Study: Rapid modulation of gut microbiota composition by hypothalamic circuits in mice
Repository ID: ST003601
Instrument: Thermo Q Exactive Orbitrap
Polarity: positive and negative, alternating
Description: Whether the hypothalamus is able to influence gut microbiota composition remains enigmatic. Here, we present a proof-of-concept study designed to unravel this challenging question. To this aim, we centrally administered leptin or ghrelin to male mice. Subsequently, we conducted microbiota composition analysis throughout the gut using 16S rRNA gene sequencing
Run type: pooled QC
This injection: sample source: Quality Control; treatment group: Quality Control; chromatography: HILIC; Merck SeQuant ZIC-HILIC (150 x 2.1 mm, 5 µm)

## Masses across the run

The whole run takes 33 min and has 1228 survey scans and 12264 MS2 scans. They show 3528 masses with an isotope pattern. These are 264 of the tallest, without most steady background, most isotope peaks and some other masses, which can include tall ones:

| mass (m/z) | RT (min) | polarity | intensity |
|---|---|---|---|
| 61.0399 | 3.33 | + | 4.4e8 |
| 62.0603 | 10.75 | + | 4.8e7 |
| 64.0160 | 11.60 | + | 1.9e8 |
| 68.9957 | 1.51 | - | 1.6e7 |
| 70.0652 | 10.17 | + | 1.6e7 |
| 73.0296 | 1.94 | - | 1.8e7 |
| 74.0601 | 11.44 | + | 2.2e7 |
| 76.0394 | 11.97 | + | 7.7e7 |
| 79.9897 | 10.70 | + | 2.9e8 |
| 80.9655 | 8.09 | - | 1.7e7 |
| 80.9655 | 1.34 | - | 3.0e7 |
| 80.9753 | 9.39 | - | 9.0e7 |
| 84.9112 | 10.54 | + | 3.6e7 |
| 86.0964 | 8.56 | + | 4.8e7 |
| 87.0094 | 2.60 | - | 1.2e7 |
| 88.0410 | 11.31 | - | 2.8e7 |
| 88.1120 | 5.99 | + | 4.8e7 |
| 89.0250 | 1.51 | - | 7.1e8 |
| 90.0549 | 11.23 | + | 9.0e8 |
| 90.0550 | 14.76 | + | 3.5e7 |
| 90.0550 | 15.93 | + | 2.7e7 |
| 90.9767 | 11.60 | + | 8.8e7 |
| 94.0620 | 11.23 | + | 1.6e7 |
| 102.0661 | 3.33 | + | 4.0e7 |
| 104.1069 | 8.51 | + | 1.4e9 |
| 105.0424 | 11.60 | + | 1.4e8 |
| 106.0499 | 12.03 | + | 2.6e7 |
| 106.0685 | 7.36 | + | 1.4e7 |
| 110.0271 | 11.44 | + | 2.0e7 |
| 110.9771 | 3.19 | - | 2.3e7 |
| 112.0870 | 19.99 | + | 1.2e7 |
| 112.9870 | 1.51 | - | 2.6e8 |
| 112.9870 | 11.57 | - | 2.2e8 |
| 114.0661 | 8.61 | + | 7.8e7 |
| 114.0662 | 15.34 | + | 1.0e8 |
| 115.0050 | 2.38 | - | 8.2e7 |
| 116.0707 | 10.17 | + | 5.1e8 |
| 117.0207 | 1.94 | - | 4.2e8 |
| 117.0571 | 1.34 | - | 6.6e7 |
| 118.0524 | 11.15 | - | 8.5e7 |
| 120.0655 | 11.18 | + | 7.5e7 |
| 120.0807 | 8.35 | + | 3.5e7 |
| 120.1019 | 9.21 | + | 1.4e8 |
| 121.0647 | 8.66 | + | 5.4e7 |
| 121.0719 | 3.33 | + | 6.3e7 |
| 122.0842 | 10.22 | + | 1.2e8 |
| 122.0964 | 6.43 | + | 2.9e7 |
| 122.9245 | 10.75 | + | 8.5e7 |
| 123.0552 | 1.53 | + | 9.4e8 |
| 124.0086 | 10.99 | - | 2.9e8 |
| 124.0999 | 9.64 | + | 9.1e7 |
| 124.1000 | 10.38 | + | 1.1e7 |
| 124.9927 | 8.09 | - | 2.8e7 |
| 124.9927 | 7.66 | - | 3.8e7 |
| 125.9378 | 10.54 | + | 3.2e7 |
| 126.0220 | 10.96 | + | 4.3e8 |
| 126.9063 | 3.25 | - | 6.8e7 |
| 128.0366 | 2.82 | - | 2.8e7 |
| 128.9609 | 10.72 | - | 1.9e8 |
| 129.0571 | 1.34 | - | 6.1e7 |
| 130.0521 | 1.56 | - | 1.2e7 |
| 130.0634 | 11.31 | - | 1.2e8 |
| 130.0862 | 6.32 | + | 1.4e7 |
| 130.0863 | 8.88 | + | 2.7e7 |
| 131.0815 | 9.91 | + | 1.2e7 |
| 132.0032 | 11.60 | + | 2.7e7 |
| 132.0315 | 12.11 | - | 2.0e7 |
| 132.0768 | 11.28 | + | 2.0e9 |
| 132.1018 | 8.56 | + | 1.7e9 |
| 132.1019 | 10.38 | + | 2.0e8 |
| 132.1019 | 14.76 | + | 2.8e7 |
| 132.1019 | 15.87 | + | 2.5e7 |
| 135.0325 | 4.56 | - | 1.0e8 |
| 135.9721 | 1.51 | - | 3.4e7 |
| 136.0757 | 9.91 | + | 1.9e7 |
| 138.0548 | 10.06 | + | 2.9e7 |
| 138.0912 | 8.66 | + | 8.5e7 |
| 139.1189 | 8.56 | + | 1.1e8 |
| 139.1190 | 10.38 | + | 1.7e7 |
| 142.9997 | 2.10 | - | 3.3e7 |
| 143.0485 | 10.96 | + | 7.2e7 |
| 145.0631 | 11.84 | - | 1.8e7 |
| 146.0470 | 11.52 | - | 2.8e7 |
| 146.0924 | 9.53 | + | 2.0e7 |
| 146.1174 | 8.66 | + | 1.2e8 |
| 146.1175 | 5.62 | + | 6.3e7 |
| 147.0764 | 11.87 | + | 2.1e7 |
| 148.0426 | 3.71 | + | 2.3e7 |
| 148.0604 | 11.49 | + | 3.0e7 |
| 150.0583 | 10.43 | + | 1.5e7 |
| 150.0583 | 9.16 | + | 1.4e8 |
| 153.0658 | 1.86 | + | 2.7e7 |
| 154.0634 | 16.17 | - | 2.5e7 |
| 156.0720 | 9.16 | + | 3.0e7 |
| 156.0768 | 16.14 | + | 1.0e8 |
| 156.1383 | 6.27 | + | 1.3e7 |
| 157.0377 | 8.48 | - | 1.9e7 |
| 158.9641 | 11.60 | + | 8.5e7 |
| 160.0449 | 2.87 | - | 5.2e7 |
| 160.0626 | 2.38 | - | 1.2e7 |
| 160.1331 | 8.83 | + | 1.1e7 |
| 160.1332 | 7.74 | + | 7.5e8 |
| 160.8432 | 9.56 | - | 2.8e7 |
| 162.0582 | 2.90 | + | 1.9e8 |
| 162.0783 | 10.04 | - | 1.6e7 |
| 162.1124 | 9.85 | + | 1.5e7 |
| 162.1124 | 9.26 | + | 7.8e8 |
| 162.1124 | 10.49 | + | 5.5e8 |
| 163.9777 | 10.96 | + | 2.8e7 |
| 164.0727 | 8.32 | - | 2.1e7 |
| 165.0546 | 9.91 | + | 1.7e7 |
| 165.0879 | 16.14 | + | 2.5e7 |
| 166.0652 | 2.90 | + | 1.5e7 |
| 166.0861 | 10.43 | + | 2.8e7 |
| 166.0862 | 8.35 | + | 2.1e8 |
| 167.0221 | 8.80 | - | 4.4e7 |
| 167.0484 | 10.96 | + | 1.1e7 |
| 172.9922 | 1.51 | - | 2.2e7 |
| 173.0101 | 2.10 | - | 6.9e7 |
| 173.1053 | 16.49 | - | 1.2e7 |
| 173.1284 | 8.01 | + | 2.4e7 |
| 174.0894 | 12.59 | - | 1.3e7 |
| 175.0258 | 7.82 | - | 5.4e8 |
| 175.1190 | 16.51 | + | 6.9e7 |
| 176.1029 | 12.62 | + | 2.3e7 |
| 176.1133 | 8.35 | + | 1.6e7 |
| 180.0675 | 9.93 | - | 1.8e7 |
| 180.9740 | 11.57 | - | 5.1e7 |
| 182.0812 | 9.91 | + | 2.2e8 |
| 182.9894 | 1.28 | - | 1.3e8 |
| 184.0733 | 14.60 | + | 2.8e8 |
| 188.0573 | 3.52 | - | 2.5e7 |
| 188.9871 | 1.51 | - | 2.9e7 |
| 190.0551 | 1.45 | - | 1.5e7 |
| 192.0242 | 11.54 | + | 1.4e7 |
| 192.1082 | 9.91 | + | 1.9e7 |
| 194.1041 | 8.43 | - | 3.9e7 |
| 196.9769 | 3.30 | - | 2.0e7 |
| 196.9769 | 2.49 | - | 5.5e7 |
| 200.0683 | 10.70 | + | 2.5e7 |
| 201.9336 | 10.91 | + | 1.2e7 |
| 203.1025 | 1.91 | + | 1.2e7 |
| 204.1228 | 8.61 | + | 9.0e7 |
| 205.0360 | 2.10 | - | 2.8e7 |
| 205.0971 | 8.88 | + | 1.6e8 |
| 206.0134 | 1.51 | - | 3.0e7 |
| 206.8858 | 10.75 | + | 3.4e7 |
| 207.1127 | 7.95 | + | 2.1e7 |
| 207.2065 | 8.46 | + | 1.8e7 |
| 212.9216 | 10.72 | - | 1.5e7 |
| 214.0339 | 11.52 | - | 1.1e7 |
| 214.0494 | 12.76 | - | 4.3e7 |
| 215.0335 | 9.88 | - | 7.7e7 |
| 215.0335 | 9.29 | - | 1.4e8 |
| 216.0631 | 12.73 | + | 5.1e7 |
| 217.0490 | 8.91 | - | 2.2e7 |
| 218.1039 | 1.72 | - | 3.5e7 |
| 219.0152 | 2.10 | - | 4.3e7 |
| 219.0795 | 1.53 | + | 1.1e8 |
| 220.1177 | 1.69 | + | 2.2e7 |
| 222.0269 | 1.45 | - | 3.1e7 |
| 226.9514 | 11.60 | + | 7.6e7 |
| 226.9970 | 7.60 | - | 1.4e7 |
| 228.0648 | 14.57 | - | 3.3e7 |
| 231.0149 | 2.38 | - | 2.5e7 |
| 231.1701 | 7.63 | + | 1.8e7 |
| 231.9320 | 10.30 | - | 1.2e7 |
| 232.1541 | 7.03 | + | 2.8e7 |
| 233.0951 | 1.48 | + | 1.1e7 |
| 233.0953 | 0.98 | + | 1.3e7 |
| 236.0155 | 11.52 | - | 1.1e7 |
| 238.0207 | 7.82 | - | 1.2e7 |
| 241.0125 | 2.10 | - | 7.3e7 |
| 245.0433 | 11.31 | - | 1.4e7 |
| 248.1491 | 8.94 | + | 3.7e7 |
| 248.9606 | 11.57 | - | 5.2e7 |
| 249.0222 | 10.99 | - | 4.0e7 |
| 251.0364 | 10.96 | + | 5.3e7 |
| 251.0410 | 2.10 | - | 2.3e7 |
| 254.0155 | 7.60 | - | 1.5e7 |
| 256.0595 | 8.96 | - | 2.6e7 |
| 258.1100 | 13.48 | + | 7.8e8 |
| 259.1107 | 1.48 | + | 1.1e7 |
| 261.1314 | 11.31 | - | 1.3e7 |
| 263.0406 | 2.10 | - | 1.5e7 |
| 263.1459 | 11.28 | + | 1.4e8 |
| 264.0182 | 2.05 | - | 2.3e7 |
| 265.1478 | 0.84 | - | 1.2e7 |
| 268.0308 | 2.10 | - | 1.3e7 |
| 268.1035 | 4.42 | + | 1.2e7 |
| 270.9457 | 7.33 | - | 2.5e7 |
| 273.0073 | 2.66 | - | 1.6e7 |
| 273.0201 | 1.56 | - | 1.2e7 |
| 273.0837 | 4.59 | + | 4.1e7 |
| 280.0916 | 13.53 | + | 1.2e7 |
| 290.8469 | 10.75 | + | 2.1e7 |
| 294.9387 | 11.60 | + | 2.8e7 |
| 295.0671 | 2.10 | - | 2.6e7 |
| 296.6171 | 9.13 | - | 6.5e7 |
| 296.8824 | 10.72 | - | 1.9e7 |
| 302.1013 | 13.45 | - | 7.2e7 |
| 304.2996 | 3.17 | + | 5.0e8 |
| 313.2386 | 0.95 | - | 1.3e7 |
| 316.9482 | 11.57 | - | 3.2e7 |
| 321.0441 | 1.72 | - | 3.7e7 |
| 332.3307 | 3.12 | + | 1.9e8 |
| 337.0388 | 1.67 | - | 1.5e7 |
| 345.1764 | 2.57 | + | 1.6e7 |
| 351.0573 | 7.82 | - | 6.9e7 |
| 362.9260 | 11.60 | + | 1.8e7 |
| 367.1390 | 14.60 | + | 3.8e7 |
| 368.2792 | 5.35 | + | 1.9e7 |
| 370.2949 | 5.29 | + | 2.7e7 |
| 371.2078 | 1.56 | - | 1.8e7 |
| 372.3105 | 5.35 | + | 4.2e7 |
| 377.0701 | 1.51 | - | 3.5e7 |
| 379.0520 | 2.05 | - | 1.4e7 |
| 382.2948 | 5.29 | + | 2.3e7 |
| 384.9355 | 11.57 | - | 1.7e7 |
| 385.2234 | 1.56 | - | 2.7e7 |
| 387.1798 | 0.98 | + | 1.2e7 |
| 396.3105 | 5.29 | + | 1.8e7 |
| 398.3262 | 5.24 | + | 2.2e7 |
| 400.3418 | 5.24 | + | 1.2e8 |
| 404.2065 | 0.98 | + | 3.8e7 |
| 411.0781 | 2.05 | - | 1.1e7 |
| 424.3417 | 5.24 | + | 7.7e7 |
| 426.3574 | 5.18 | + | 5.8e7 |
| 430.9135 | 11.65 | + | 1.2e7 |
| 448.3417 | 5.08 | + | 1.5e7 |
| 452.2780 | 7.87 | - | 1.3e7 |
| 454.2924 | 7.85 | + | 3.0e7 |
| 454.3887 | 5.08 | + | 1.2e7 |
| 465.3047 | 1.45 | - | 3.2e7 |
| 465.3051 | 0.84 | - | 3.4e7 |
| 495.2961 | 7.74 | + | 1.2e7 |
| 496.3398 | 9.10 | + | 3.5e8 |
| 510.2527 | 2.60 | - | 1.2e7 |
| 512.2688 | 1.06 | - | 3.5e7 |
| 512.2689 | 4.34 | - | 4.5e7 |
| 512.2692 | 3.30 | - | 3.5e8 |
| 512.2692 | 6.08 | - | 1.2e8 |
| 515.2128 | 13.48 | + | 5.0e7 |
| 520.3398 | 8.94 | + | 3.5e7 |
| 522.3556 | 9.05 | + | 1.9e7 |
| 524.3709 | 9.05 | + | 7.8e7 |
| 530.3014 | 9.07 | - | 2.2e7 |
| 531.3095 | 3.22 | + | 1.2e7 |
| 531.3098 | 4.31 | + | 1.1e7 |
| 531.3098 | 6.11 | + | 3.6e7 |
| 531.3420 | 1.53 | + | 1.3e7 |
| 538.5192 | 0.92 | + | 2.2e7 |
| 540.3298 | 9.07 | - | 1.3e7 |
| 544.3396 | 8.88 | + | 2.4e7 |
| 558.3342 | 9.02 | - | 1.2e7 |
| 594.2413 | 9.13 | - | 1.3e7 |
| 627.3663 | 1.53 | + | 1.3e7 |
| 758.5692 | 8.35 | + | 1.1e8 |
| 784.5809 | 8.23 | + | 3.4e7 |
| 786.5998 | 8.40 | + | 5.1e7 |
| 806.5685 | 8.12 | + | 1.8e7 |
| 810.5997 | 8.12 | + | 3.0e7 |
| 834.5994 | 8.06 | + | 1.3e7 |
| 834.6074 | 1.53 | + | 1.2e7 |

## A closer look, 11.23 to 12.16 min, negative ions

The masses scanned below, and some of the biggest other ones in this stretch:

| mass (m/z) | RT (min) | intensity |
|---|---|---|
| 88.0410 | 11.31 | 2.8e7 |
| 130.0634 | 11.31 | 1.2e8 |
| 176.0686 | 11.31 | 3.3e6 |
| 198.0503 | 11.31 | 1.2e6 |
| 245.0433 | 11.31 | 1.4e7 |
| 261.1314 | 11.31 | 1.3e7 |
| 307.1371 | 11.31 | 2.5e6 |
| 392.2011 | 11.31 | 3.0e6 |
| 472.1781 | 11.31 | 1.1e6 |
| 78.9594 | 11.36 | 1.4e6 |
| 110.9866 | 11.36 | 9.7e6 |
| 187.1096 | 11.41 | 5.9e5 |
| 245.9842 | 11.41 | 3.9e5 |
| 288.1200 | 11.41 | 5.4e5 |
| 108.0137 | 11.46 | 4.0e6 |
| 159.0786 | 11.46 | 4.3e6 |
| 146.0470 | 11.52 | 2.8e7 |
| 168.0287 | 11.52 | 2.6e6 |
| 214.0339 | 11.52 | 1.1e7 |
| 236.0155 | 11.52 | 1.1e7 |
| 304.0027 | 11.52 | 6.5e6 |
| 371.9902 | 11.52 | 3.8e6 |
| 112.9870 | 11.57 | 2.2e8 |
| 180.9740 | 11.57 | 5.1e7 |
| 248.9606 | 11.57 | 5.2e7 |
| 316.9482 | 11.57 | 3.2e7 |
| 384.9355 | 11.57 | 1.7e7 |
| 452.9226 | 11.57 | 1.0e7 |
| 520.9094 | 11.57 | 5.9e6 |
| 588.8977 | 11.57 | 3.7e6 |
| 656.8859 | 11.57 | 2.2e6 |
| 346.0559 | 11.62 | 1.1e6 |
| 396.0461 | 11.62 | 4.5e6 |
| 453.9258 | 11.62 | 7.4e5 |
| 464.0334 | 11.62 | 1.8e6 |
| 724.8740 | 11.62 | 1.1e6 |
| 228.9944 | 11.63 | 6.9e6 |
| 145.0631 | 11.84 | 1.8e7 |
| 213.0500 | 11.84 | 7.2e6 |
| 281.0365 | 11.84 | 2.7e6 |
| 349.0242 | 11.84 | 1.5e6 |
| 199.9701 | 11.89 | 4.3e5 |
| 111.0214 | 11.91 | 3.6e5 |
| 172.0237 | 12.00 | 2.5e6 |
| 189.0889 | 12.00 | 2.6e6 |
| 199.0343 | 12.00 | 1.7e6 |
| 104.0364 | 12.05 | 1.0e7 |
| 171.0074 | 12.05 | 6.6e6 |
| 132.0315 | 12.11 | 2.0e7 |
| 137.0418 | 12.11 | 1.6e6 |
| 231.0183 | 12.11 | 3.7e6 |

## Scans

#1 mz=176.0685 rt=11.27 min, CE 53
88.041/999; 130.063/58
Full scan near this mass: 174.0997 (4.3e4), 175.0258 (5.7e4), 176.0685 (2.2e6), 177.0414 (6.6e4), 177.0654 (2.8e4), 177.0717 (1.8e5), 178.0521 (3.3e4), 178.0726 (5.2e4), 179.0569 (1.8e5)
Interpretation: Peaks explained: 130.063 C4H8N3O2-, 88.041 C3H6NO2-. Ion formula probably C5H10N3O4-.

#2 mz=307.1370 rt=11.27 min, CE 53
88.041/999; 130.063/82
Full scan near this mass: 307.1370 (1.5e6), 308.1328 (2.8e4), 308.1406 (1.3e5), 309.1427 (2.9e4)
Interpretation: Ion formula probably C9H19N6O6-. This ion alone may not settle the call.

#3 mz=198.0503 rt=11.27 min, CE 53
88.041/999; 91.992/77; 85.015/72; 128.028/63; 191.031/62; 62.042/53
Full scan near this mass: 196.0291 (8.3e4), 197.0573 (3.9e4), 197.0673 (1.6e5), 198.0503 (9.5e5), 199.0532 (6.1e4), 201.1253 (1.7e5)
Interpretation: Elutes with scan 1, and together they fit one molecule, C4H9N3O2, as [M+HCOO]- there and [M-H+HCOONa]- here. So this ion is probably C5H9N3NaO4-.

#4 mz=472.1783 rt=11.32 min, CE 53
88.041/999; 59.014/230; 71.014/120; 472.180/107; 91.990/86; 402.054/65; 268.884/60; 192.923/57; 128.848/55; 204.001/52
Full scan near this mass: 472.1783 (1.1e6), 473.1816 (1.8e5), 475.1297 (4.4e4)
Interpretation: Small ions: 71.014 C3H3O2-, 59.014 C2H3O2-.

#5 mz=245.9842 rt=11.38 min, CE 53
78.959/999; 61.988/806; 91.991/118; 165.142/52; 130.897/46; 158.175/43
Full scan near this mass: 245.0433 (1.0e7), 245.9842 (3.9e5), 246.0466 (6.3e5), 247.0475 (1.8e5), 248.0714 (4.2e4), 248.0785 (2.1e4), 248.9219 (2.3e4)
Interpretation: Ranked ion formulas (unconfirmed): C4H9NO7PS-, score 0.20. The spectrum may be mixed.

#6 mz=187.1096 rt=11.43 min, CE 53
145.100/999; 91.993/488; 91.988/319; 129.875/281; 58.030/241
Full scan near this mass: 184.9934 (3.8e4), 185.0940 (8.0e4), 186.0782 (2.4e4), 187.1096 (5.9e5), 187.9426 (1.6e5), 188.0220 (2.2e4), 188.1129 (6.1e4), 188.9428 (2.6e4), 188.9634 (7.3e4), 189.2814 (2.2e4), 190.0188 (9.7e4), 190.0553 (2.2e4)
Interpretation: Neutral losses: C2H2O to 145.100. Small ions: 58.030 C2H4NO-.

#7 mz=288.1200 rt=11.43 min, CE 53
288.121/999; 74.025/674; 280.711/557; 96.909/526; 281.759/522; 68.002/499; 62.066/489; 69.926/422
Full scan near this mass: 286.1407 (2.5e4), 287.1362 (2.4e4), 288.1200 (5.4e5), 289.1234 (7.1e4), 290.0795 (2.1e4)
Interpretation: Ion formula probably C11H18N3O6-. This scan alone may not settle the call. Some main peaks are unassigned, so the spectrum may be mixed.

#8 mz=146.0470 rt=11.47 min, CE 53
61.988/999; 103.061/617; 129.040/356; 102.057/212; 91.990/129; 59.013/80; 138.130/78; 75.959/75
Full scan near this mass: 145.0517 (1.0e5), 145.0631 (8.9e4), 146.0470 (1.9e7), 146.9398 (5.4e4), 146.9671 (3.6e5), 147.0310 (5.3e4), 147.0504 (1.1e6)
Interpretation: Neutral losses: CO2 to 102.057. Small ions: 59.013 C2H3O2-.

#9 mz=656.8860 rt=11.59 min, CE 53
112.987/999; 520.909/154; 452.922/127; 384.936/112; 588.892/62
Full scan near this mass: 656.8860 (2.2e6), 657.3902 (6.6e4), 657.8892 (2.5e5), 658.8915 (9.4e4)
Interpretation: Likely inorganic or metal-containing ion.

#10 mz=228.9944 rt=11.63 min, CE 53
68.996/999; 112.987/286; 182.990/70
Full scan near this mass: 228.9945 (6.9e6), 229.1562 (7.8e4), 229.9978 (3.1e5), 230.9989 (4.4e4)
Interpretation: Fragments: 182.990 C3HF6O2-, 68.996 CF3-. Ion formula probably C4H3F6O4-.

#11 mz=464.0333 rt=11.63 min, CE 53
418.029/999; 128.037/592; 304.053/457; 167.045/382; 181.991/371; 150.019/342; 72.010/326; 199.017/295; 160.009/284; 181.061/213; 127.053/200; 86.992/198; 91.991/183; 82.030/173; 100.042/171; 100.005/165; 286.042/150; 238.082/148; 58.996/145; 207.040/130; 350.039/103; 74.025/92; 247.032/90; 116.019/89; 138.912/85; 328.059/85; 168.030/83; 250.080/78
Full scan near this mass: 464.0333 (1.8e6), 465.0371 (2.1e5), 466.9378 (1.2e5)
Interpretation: Neutral losses: CH2O2 to 418.029. Small ions: 74.025 C2H4NO2-, 72.010 C2H2NO2-.

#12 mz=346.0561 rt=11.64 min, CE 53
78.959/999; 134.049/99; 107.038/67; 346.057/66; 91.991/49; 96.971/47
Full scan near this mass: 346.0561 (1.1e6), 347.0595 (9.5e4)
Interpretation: Likely adenosine 5'-monophosphate, Nc1ncnc2c1ncn2C1OC(COP(=O)(O)O)C(O)C1O (C10H14N5O7P, [M-H]-).
Chance of each structure for C10H14N5O7P [M-H]-:
adenosine 5'-monophosphate, Nc1ncnc2c1ncn2C1OC(COP(=O)(O)O)C(O)C1O 0.84
not listed 0.16

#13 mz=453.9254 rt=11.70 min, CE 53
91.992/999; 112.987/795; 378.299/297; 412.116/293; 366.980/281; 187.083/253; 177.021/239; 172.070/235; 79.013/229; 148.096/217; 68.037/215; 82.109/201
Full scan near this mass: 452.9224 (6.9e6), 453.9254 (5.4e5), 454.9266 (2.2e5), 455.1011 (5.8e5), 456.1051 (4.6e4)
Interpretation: Likely inorganic or metal-containing ion. This scan alone may not settle the call.

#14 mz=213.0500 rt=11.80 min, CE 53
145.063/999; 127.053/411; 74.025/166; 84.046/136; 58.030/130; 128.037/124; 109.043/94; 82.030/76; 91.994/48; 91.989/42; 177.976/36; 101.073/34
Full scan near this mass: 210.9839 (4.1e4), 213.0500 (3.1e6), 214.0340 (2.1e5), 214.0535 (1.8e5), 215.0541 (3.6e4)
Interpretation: Small ions: 84.046 C4H6NO-, 82.030 C4H4NO-, 74.025 C2H4NO2-, 58.030 C2H4NO-.

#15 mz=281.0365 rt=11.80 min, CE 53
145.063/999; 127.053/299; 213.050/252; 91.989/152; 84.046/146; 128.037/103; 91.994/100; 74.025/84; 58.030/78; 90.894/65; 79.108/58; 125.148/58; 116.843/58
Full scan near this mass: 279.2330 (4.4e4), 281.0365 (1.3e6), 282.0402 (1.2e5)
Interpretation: Small ions: 84.046 C4H6NO-, 74.025 C2H4NO2-, 58.030 C2H4NO-.

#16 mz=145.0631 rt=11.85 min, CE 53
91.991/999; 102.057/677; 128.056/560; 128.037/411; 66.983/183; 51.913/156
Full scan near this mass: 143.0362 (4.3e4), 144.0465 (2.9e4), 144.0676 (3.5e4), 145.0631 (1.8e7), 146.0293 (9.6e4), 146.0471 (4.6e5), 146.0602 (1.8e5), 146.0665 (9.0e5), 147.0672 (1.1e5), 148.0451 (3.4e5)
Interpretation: Neutral losses: NH3 to 128.037, HNCO to 102.057.

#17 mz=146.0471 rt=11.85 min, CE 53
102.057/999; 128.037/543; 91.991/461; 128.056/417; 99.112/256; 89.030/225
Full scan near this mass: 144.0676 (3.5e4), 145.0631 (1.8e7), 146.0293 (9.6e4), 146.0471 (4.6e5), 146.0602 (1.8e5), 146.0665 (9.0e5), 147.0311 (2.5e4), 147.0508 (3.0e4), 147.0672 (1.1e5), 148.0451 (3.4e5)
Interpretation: Neutral losses: H2O to 128.037, CO2 to 102.057. The spectrum may be mixed.

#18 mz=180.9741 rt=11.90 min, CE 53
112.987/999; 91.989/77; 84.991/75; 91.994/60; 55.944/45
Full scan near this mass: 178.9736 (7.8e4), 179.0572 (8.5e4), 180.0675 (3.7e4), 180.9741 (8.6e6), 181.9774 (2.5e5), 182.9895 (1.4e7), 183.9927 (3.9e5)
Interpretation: Likely inorganic or metal-containing ion.

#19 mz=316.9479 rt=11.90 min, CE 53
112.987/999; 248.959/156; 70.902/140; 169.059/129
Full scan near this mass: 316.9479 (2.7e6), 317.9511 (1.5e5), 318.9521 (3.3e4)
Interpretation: Likely inorganic or metal-containing ion.

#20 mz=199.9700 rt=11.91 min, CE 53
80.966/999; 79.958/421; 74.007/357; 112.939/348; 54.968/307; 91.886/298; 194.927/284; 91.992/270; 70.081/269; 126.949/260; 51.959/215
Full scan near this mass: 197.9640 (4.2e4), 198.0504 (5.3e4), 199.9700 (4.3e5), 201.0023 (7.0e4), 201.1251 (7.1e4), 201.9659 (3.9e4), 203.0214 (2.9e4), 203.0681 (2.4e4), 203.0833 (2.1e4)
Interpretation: Likely inorganic or metal-containing ion.

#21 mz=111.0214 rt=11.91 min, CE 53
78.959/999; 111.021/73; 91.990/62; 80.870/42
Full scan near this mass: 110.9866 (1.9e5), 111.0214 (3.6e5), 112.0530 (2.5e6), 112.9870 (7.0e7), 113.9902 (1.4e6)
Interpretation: Likely inorganic or metal-containing ion. This scan alone may not settle the call.

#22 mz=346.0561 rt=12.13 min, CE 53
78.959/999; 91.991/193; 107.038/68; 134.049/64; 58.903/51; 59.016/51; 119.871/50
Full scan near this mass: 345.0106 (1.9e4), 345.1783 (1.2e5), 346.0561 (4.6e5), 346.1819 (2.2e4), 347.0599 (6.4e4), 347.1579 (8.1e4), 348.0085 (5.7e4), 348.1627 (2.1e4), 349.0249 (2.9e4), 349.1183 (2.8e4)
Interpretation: Likely adenosine 5'-monophosphate, Nc1ncnc2c1ncn2C1OC(COP(=O)(O)O)C(O)C1O (C10H14N5O7P, [M-H]-).
Chance of each structure for C10H14N5O7P [M-H]-:
adenosine 5'-monophosphate, Nc1ncnc2c1ncn2C1OC(COP(=O)(O)O)C(O)C1O 0.79
not listed 0.21

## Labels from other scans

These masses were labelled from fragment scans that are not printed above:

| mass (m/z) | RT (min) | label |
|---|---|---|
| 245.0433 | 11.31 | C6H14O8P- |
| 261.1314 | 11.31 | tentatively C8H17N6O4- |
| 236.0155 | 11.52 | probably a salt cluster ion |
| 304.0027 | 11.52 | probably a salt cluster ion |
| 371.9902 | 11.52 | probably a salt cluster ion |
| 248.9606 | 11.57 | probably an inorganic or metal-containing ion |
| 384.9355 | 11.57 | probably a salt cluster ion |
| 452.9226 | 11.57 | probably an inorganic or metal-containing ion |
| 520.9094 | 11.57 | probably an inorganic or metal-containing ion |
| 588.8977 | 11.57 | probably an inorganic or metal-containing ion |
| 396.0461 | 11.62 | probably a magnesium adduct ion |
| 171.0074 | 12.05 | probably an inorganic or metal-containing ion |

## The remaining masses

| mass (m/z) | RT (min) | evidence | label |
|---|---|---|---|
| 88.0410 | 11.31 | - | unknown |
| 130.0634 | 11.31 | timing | probably [M-H]- of the molecule that gives 176.0686 (tentatively C4H9N3O2) |
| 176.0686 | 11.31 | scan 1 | tentatively C5H10N3O4-, which with 130.0634 and 198.0503 fits [M+HCOO]- of C4H9N3O2 |
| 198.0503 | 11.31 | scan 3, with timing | probably [M-H+HCOONa]- of the molecule that gives 176.0686 (tentatively C4H9N3O2) |
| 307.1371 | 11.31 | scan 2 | tentatively C9H19N6O6- |
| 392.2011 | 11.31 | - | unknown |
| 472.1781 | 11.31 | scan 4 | unknown |
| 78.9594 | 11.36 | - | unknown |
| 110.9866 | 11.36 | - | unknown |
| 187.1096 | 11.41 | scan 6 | unknown |
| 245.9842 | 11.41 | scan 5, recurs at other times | unknown (perhaps background, or a peak's tail) |
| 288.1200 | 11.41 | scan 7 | tentatively C11H18N3O6- (the spectrum may be mixed) |
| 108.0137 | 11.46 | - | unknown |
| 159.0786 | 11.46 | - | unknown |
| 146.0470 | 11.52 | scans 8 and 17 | unknown |
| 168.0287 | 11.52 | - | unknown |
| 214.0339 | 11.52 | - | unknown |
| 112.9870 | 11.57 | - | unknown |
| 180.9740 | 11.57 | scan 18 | probably an inorganic or metal-containing ion |
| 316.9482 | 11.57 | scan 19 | probably an inorganic or metal-containing ion |
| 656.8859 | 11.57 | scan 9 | probably an inorganic or metal-containing ion |
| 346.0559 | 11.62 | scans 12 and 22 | likely adenosine 5'-monophosphate, C10H14N5O7P [M-H]- |
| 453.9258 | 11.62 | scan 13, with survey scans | probably an isotope peak of 452.9226 |
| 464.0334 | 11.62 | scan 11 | unknown |
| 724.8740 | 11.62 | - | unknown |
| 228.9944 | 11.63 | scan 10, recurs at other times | tentatively C4H3F6O4- (perhaps background, or a peak's tail) |
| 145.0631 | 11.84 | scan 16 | unknown |
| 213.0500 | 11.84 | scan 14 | unknown |
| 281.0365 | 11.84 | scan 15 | unknown |
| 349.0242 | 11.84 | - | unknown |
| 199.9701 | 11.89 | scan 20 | probably an inorganic or metal-containing ion |
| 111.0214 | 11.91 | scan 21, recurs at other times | probably an inorganic or metal-containing ion (perhaps background, or a peak's tail) |
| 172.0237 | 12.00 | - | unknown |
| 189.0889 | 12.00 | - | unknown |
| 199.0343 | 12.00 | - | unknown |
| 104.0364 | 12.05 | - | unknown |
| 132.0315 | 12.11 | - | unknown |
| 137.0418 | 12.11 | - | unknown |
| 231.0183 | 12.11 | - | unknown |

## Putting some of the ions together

- At 11.31 min, 3 masses probably come from one molecule, C4H9N3O2: 176.0686 [M+HCOO]-, 130.0634 [M-H]- and 198.0503 [M-H+HCOONa]-.